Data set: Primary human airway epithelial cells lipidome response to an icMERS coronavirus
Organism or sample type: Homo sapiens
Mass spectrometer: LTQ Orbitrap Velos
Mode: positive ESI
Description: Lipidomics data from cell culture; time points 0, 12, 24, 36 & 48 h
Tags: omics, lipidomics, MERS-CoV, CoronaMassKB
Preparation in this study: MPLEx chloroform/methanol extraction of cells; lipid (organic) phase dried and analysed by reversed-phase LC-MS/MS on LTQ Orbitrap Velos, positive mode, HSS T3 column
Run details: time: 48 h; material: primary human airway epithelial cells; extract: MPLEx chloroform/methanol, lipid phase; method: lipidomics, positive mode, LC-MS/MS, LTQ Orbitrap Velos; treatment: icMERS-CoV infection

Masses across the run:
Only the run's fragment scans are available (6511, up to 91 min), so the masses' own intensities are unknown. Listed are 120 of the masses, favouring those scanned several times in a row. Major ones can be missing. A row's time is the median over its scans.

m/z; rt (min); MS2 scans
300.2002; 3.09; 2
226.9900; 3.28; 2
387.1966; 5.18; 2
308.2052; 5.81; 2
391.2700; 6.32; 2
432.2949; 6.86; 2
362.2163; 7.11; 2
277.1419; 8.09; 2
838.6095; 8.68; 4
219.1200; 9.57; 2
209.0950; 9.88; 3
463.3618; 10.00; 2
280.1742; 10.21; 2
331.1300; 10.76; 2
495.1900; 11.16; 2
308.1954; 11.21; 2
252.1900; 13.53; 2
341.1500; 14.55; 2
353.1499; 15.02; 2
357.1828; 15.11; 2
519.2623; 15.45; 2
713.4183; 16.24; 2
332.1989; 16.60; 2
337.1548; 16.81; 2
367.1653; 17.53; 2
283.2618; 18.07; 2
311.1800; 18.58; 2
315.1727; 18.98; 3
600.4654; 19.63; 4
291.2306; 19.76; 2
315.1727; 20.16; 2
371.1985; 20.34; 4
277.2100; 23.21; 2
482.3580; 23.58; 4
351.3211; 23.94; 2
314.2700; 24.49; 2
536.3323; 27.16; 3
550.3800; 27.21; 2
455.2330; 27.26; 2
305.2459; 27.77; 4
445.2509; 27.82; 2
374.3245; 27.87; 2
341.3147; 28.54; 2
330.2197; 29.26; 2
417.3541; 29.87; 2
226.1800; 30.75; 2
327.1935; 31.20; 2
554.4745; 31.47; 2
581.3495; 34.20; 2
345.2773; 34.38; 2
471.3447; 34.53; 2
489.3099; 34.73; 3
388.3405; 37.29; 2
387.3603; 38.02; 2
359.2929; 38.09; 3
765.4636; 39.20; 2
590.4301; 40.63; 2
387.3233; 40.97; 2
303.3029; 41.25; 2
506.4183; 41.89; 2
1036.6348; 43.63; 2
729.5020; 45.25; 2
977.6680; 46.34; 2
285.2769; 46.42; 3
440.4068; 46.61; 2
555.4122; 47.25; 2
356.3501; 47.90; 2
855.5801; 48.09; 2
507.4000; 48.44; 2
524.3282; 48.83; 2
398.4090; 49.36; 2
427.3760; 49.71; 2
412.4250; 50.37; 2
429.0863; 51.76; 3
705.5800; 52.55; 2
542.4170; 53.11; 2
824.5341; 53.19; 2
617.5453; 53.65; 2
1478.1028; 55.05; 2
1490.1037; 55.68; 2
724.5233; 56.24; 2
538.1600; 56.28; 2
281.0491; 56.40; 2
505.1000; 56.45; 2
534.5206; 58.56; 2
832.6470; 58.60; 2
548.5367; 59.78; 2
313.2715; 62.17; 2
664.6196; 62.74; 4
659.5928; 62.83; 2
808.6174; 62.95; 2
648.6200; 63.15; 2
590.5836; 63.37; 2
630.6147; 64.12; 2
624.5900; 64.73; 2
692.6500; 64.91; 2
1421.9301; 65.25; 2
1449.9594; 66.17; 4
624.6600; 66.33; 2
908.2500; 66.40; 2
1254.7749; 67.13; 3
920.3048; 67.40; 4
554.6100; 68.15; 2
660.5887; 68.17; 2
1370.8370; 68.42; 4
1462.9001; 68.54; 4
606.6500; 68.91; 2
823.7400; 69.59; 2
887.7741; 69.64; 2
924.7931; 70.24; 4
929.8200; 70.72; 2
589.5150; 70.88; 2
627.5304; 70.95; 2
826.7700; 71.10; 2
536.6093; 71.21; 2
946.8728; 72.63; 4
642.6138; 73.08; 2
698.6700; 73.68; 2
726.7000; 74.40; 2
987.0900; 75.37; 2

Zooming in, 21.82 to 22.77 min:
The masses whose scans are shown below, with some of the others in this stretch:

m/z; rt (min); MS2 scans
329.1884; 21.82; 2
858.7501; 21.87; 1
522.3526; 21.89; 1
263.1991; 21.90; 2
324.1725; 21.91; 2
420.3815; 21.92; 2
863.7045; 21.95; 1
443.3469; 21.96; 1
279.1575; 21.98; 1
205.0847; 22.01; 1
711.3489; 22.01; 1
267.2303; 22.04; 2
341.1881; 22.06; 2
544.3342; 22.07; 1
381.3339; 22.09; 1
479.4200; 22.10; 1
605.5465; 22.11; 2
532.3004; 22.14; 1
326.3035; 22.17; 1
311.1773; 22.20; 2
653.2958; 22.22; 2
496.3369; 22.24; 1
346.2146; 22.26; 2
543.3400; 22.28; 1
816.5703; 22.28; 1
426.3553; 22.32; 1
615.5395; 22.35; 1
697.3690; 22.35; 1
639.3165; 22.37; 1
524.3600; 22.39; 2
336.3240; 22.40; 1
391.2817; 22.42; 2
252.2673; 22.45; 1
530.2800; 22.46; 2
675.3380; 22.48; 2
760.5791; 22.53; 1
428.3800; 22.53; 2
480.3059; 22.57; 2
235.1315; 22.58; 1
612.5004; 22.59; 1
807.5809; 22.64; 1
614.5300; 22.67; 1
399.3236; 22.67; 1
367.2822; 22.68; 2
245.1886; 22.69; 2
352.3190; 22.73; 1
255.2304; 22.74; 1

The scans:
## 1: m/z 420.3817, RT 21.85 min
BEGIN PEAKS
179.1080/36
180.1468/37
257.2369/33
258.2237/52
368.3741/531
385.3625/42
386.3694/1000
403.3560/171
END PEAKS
Tentative composition C27H50NO2+. Some main peaks are unassigned, so the spectrum may be mixed.

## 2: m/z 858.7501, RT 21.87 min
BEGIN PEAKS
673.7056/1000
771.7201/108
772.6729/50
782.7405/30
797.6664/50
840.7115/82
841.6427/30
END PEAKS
The ion is C54H100NO6+. (p = 0.92).
Fragment ions: 771.7201 C51H95O4+ loss of C3H5NO2 | 772.6729 C49H90NO5+ loss of C5H10O

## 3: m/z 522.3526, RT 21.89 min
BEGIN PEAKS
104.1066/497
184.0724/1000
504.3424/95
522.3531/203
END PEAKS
[M+H]+ of LPC 18:1, C26H52NO7P (rule-based lipid annotation).
Fragment ions: 104.1066 C5H14NO+ | 184.0724 C5H15NO4P+ | 504.3424 C26H51NO6P+ loss of H2O | 522.3531 C26H53NO7P+ precursor

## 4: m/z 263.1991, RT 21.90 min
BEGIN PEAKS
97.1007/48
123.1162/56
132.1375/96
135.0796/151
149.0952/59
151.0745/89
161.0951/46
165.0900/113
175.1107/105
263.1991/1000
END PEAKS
The ion is C17H27O2+. (p = 0.99).
Fragment ions: 97.1007 C7H13+ | 123.1162 C9H15+ | 135.0796 C9H11O+ | 149.0952 C10H13O+ | 151.0745 C9H11O2+ | 161.0951 C11H13O+ | 165.0900 C10H13O2+ loss of C7H14 | 175.1107 C12H15O+ loss of C5H12O | 263.1991 C17H27O2+ precursor

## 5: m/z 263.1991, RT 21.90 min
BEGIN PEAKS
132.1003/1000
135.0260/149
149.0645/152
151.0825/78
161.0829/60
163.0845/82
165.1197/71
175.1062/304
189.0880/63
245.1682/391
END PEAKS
The ion is C17H27O2+. A better scan would help confirm this. Some main peaks are unassigned, so the spectrum may be mixed.

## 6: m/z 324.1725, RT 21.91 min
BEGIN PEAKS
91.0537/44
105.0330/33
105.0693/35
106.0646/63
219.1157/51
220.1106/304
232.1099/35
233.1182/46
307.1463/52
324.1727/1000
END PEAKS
The ion is C24H22N+. (p = 0.94).
Fragment ions: 91.0537 C7H7+ | 105.0693 C8H9+ | 106.0646 C7H8N+ | 219.1157 C17H15+ | 220.1106 C16H14N+ | 232.1099 C17H14N+ loss of C7H8 | 233.1182 C17H15N+• | 307.1463 C24H19+ loss of NH3 | 324.1727 C24H22N+ precursor

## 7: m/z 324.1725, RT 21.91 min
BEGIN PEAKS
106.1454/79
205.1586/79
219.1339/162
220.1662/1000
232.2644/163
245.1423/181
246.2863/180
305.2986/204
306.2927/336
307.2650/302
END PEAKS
The ion is C24H22N+. A better scan would help confirm this. Some main peaks are unassigned, so the spectrum may be mixed.

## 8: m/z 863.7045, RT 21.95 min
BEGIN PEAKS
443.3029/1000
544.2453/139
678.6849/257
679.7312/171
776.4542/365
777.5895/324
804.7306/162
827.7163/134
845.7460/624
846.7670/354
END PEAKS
Tentative composition C54H96NaO6+. This ion alone may not settle the call. Some main peaks are unassigned, so the spectrum may be mixed.

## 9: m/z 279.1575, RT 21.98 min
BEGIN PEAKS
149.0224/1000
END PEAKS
Ion C16H23O4+, likely [M+H]+ of C16H22O4; structure open. (p = 0.99). Likely class: Benzene and substituted derivatives.
Fragment ions: 149.0224 C8H5O3+

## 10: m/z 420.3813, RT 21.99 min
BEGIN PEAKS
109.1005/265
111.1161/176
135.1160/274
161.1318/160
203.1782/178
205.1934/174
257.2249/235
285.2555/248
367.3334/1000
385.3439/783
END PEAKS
Ion C27H50NO2+, likely [M+NH4]+ of C27H46O2; structure open. (p = 0.75).
Candidates for C27H46O2 [M+NH4]+, with the chance of each: 25-Hydroxycholesterol, CC(CCCC(C)(C)O)C1CCC2C3CC=C4CC(O)CCC4(C)C3CCC12C: 28% | cholest-5-ene-3beta,24-diol, CC(C)C(O)CCC(C)C1CCC2C3CC=C4CC(O)CCC4(C)C3CCC12C: 15% | 20S-Hydroxycholesterol, CC(C)CCCC(C)(O)C1CCC2C3CC=C4CC(O)CCC4(C)C3CCC21C: 3% | something else: 54%
Fragment ions: 109.1005 C8H13+ | 111.1161 C8H15+ | 135.1160 C10H15+ | 161.1318 C12H17+ | 203.1782 C15H23+ | 205.1934 C15H25+ | 367.3334 C27H43+ loss of 2 H2O + NH3 | 385.3439 C27H45O+ loss of H2O + NH3

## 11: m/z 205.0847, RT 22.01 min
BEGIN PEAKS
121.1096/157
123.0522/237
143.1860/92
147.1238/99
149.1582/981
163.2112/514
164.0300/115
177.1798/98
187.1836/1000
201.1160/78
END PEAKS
Tentative composition C12H13O3+. A better scan would help confirm this. Some main peaks are unassigned, so the spectrum may be mixed.

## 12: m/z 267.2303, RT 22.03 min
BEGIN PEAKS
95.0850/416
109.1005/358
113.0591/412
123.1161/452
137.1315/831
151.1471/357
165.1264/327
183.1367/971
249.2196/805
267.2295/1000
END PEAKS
Ion C17H31O2+, likely [M+H]+ of C17H30O2; structure open. (p = 0.75).
Candidates for C17H30O2 [M+H]+, with the chance of each: 4-dodecyl-2-methyl-2H-furan-5-one, CCCCCCCCCCCCC1=CC(C)OC1=O: 22% | Capensifuranone, CCCC(C)CC(C)CC(C)C1OC(=O)C(C)=C1C: 7% | 2-heptyl-4-hexyl-2H-furan-5-one, CCCCCCCC1C=C(CCCCCC)C(=O)O1: 6% | something else: 65%
Fragment ions: 95.0850 C7H11+ | 109.1005 C8H13+ | 113.0591 C6H9O2+ | 123.1161 C9H15+ | 137.1315 C10H17+ | 151.1471 C11H19+ | 165.1264 C11H17O+ | 183.1367 C11H19O2+ loss of C6H12 | 249.2196 C17H29O+ loss of H2O | 267.2295 C17H31O2+ precursor

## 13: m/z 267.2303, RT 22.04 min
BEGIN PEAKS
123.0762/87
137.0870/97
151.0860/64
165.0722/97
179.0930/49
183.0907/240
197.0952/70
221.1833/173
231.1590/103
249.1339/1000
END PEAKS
The ion is C17H31O2+. A better scan would help confirm this. Some main peaks are unassigned, so the spectrum may be mixed.

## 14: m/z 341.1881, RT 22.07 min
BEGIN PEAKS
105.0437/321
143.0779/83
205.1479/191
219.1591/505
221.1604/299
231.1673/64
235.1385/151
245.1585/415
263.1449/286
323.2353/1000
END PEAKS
Tentative composition C25H25O+. A better scan would help confirm this. Some main peaks are unassigned, so the spectrum may be mixed.

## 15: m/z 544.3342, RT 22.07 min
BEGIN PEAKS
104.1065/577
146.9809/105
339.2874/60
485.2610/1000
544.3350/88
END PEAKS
Ion C26H52NNaO7P+, likely [M+Na]+ of C26H52NO7P; structure open. (p = 0.99). Likely class: Glycerophospholipids.
Fragment ions: 104.1065 C5H14NO+ | 146.9809 C2H5NaO4P+ | 339.2874 C21H39O3+ | 485.2610 C23H43NaO7P+ loss of C3H9N | 544.3350 C26H52NNaO7P+ precursor

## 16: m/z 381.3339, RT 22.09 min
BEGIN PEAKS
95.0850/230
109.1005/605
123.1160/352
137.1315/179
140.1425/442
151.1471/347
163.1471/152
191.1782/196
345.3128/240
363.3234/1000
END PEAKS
Ion C24H45O3+, likely [M+H]+ of C24H44O3; structure open. (p = 0.81).
Fragment ions: 95.0850 C7H11+ | 109.1005 C8H13+ | 123.1160 C9H15+ | 137.1315 C10H17+ | 151.1471 C11H19+ | 163.1471 C12H19+ | 191.1782 C14H23+ | 345.3128 C24H41O+ loss of 2 H2O | 363.3234 C24H43O2+ loss of H2O

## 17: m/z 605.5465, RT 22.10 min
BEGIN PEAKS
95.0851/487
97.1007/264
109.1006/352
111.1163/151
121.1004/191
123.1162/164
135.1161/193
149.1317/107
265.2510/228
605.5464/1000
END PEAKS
Ion C39H73O4+, likely [M+H-H2O]+ of C39H74O5; structure open. (p = 0.95). Likely class: Glycerolipids.
Fragment ions: 95.0851 C7H11+ | 97.1007 C7H13+ | 109.1006 C8H13+ | 111.1163 C8H15+ | 121.1004 C9H13+ | 123.1162 C9H15+ | 135.1161 C10H15+ | 149.1317 C11H17+ | 265.2510 C18H33O+ | 605.5464 C39H73O4+ precursor

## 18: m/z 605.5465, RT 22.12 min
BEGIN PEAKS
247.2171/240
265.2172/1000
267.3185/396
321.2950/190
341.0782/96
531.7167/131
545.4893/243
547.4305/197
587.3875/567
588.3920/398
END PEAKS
Tentative composition C39H73O4+.

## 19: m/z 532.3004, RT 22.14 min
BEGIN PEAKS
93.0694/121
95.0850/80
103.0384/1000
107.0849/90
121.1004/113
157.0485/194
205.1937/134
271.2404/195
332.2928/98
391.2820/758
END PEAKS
Tentative composition C26H47NO8P+. (p = 0.83). Likely class: Glycerophospholipids.
Fragment ions: 93.0694 C7H9+ | 95.0850 C7H11+ | 103.0384 C4H7O3+ | 107.0849 C8H11+ | 121.1004 C9H13+ | 157.0485 C7H9O4+ | 205.1937 C15H25+ | 271.2404 C20H31+ | 332.2928 C22H38NO+ | 391.2820 C24H39O4+

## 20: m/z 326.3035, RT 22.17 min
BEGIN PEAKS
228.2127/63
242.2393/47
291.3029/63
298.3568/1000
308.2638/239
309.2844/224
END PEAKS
The ion is C20H40NO2+. Some main peaks are unassigned, so the spectrum may be mixed.

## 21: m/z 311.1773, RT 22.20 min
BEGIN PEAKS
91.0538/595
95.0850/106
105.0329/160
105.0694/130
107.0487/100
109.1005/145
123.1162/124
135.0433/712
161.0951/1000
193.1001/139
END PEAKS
Tentative composition C24H23+. This ion alone may not settle the call. Some main peaks are unassigned, so the spectrum may be mixed.

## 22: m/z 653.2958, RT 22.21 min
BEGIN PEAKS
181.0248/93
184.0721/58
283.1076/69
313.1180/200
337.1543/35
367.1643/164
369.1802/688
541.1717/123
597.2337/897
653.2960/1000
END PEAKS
Tentative composition C33H51O9P2+. (p = 0.58).
Fragment ions: 181.0248 C5H10O5P+ | 283.1076 C14H20O4P+ | 313.1180 C15H22O5P+ | 369.1802 C19H30O5P+ | 541.1717 C25H35O9P2+ | 597.2337 C29H43O9P2+ loss of C4H8 | 653.2960 C33H51O9P2+ precursor

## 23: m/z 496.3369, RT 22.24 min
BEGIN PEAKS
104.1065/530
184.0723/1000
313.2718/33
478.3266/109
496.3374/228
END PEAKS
LPC 16:0, C24H50NO7P, [M+H]+; lysophosphatidylcholine by its class-specific fragments. Branching and the place of the chain on the backbone are not determined.
Fragment ions: 104.1065 C5H14NO+ | 184.0723 C5H15NO4P+ | 478.3266 C24H49NO6P+ loss of H2O | 496.3374 C24H51NO7P+ precursor

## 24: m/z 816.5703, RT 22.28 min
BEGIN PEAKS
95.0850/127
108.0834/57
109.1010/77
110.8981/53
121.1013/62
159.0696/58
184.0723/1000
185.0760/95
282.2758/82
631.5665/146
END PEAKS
Tentative composition C44H83NO10P+. This spectrum alone may not be enough to confirm it. (p = 0.69).
Fragment ions: 95.0850 C7H11+ | 109.1010 C8H13+ | 121.1013 C9H13+ | 184.0723 C5H15NO4P+

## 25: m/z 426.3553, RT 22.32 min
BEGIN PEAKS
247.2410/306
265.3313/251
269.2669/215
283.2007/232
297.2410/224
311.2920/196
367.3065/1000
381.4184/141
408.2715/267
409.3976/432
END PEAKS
Tentative composition C25H48NO4+.

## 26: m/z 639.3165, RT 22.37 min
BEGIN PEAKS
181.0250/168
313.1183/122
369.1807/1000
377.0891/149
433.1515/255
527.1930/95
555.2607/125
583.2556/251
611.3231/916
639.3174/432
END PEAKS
Precursor loses CO to 611.3231, C4H8 to 583.2556. Candidate ion formulas, none certain: C33H53O8P2+ 0.40. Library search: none.

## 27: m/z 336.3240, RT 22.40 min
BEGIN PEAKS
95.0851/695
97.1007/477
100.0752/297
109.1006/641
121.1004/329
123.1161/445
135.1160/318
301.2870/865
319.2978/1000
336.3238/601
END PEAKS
A weak lead: FA 22:2 amide, C22H41NO, [M+H]+. (p = 0.79).
Fragment ions: 95.0851 C7H11+ | 97.1007 C7H13+ | 100.0752 C5H10NO+ | 109.1006 C8H13+ | 121.1004 C9H13+ | 123.1161 C9H15+ | 135.1160 C10H15+ | 301.2870 C22H37+ loss of H2O + NH3 | 319.2978 C22H39O+ loss of NH3 | 336.3238 C22H42NO+ precursor

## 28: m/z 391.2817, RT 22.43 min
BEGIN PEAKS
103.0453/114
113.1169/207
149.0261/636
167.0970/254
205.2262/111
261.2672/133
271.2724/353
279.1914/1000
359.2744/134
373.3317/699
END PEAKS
Tentative composition C24H39O4+. Some main peaks are unassigned, so the spectrum may be mixed.

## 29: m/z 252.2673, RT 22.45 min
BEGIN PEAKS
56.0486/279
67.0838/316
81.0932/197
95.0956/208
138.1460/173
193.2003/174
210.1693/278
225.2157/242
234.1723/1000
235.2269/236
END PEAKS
Tentative composition C17H34N+. Some main peaks are unassigned, so the spectrum may be mixed.

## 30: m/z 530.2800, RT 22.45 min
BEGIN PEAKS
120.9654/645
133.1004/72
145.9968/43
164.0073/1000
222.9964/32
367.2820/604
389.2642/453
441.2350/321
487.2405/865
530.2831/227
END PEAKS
Ion C24H46NNaO8P+, likely [M+Na]+ of C24H46NO8P; structure open. (p = 0.97). Likely class: Glycerophospholipids.
Candidates for C24H46NO8P [M+Na]+, with the chance of each: CCCCCCCCC=CCCCCCCCC(=O)OCC(COP(=O)(O)OCCN)OC=O (in silico): 7% | CCCCCCCCC=CCCCCCCCC(=O)OC(COC=O)COP(=O)(O)OCCN (in silico): 5% | something else: 88%
Fragment ions: 133.1004 C10H13+ | 145.9968 C2H6NNaO3P+ | 164.0073 C2H8NNaO4P+ | 367.2820 C22H39O4+ | 389.2642 C22H38NaO4+ | 487.2405 C22H41NaO8P+ loss of C2H5N | 530.2831 C24H46NNaO8P+ precursor

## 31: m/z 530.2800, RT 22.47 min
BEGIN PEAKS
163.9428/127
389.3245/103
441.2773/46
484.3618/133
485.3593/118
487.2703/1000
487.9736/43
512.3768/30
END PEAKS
The ion is C24H46NNaO8P+. A better scan would help confirm this.

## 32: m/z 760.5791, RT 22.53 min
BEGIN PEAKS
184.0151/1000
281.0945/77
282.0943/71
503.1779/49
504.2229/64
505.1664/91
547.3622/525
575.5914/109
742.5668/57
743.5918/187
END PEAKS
Tentative composition C42H83NO8P+. (p = 0.80).
Fragment ions: 184.0151 C7H7NO3P+ | 742.5668 C42H81NO7P+ loss of H2O

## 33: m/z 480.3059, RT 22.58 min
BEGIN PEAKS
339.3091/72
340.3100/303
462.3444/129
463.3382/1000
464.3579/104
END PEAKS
Tentative composition C23H47NO7P+. Some main peaks are unassigned, so the spectrum may be mixed.

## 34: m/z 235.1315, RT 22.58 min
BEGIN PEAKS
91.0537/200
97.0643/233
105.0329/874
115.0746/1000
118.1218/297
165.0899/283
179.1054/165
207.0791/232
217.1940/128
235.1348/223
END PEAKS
Ion C14H19O3+, likely [M+H]+ of C14H18O3; structure open. (p = 0.93).
Candidates for C14H18O3 [M+H]+, with the chance of each: O=C(O)C(O)(c1ccccc1)C1CCCCC1: 11% | something else: 89%
Fragment ions: 91.0537 C7H7+ | 97.0643 C6H9O+ | 105.0329 C7H5O+ | 115.0746 C6H11O2+ | 165.0899 C10H13O2+ loss of C4H6O | 179.1054 C11H15O2+ loss of C3H4O

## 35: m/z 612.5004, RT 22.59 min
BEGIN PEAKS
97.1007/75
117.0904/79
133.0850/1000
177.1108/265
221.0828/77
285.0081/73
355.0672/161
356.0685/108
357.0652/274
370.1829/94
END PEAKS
[M+NH4]+ of C32H66O9; a weak lead is CCCCCCCCCCCCCCCCOCCOCCOCCOCCOCCOCCOCCOCCO or something close to it. (p = 0.51).
Candidates for C32H66O9 [M+NH4]+, with the chance of each: CCCCCCCCCCCCCCCCOCCOCCOCCOCCOCCOCCOCCOCCO: 29% | CCCCCCCCCCCCCCCCC(O)COCCOCCOCCOCCOCCOCCOCCO: 3% | something else: 68%
Fragment ions: 97.1007 C7H13+ | 117.0904 C6H13O2+

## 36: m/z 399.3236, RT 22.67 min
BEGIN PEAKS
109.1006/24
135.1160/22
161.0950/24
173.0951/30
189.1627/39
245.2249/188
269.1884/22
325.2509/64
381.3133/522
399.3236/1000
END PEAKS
The ion is C27H43O2+. (p = 1.00). Likely class: Steroids and steroid derivatives.
Candidates, with the chance of each: CC(CCCC(C)(C)O)C1CCC2C3CC=C4CC(=O)C=CC4(C)C3CCC12C as [M+H]+: 29% | CC(C)C(O)CCC(C)C1CCC2C3C=CC4=CC(=O)CCC4(C)C3CCC12C as [M+H]+: 11% | 9,10-seco-5,7,10(19),22-cholestatetraene-1,3-diol, C=C1C(=CC=C2CCCC3(C)C2CCC3C(C)C=CCC(C)C)CC(O)CC1O as [M+H]+: 6% | C=C(C)CCCC(C)C1CCC2C3C(O)CC4=CC(=O)CCC4(C)C3CCC12C as [M+H]+: 3% | 7alpha,24-dihydroxycholest-4-en-3-one, CC(C)C(O)CCC(C)C1CCC2C3C(O)CC4=CC(=O)CCC4(C)C3CCC12C as [M+H-H2O]+: 3% | something else: 48%
Fragment ions: 109.1006 C8H13+ | 135.1160 C10H15+ | 161.0950 C11H13O+ | 173.0951 C12H13O+ | 189.1627 C14H21+ | 245.2249 C18H29+ | 269.1884 C19H25O+ | 325.2509 C23H33O+ loss of C4H10O | 381.3133 C27H41O+ loss of H2O | 399.3236 C27H43O2+ precursor

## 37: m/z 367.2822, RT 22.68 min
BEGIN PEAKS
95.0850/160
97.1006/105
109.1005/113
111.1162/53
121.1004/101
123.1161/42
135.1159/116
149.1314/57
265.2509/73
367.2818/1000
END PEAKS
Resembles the [M+H-H2O]+ spectrum of MG 18:1 (m/z 339.2894); the precursor differs by +CO. That gives C22H39O4+. The formula is firmer than the structure.
Fragment ions: 95.0850 C7H11+ | 97.1006 C7H13+ | 109.1005 C8H13+ | 111.1162 C8H15+ | 121.1004 C9H13+ | 123.1161 C9H15+ | 135.1159 C10H15+ | 149.1314 C11H17+ | 265.2509 C18H33O+ | 367.2818 C22H39O4+ precursor

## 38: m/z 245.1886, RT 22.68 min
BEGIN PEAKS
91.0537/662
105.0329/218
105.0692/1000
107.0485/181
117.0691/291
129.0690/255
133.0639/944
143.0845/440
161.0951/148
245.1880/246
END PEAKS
The ion is C17H25O+. (p = 1.00).
Fragment ions: 91.0537 C7H7+ | 105.0329 C7H5O+ | 105.0692 C8H9+ | 107.0485 C7H7O+ | 117.0691 C9H9+ | 129.0690 C10H9+ | 133.0639 C9H9O+ | 143.0845 C11H11+ | 161.0951 C11H13O+ loss of C6H12 | 245.1880 C17H25O+ precursor

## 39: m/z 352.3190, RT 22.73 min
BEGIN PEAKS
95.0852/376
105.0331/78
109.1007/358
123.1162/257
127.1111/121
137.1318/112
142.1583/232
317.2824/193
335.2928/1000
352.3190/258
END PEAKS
The ion is C22H42NO2+. (p = 0.99).
Fragment ions: 95.0852 C7H11+ | 105.0331 C7H5O+ | 109.1007 C8H13+ | 123.1162 C9H15+ | 127.1111 C8H15O+ | 137.1318 C10H17+ | 142.1583 C9H20N+ | 317.2824 C22H37O+ loss of H2O + NH3 | 335.2928 C22H39O2+ loss of NH3 | 352.3190 C22H42NO2+ precursor

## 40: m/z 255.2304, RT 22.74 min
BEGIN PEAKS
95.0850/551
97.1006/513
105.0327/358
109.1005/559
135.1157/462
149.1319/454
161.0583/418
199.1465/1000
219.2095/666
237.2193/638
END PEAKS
Tentative composition C16H31O2+. (p = 0.63).
Fragment ions: 95.0850 C7H11+ | 97.1006 C7H13+ | 109.1005 C8H13+ | 135.1157 C10H15+ | 219.2095 C16H27+ loss of 2 H2O | 237.2193 C16H29O+ loss of H2O

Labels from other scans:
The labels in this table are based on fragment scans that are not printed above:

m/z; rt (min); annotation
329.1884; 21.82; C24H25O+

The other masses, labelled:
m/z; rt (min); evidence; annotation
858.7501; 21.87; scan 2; C54H100NO6+
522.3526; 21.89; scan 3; LPC 18:1, C26H52NO7P [M+H]+
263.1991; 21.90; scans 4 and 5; C17H27O2+
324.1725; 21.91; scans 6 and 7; C24H22N+
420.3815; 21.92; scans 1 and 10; probably C27H46O2 [M+NH4]+
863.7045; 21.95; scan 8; tentatively C54H96NaO6+ (the spectrum may be mixed)
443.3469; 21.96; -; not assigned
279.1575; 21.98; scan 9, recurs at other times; probably C16H22O4 [M+H]+ (perhaps background, or a peak's tail)
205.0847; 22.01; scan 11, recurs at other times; tentatively C12H13O3+ (the spectrum may be mixed) (perhaps background, or a peak's tail)
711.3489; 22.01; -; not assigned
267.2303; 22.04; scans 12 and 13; probably C17H30O2 [M+H]+
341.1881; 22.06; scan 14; tentatively C25H25O+ (the spectrum may be mixed)
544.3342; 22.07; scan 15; probably C26H52NO7P [M+Na]+
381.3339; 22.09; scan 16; probably C24H44O3 [M+H]+
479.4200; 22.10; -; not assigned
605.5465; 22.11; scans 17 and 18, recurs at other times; probably C39H74O5 [M+H-H2O]+ (perhaps background, or a peak's tail)
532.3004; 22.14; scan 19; tentatively C26H47NO8P+
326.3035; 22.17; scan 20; probably C20H40NO2+ (the spectrum may be mixed)
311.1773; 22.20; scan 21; tentatively C24H23+ (the spectrum may be mixed)
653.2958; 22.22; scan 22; tentatively C33H51O9P2+
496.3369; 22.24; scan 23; LPC 16:0, C24H50NO7P [M+H]+
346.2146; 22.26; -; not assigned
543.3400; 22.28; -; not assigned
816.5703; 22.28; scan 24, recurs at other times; tentatively C44H83NO10P+ (perhaps background, or a peak's tail)
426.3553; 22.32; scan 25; tentatively C25H48NO4+
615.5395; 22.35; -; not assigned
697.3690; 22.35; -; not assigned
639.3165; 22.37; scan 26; not assigned
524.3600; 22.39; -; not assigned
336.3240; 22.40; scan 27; tentatively FA 22:2 amide, C22H41NO [M+H]+, usually a lab contaminant
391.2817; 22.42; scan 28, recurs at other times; tentatively C24H39O4+ (the spectrum may be mixed) (perhaps background, or a peak's tail)
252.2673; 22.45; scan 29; tentatively C17H34N+ (the spectrum may be mixed)
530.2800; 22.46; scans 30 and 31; probably C24H46NO8P [M+Na]+
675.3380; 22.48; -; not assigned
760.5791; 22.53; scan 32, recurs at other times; tentatively C42H83NO8P+ (perhaps background, or a peak's tail)
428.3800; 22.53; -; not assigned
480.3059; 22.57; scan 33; tentatively C23H47NO7P+ (the spectrum may be mixed)
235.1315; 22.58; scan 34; probably C14H18O3 [M+H]+
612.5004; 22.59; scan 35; tentatively CCCCCCCCCCCCCCCCOCCOCCOCCOCCOCCOCCOCCOCCO or an isomer, C32H66O9 [M+NH4]+, usually a lab contaminant
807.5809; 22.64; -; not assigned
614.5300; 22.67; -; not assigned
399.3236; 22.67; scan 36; C27H43O2+
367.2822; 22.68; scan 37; C22H39O4+
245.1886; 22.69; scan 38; C17H25O+
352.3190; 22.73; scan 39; C22H42NO2+
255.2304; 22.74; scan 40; tentatively C16H31O2+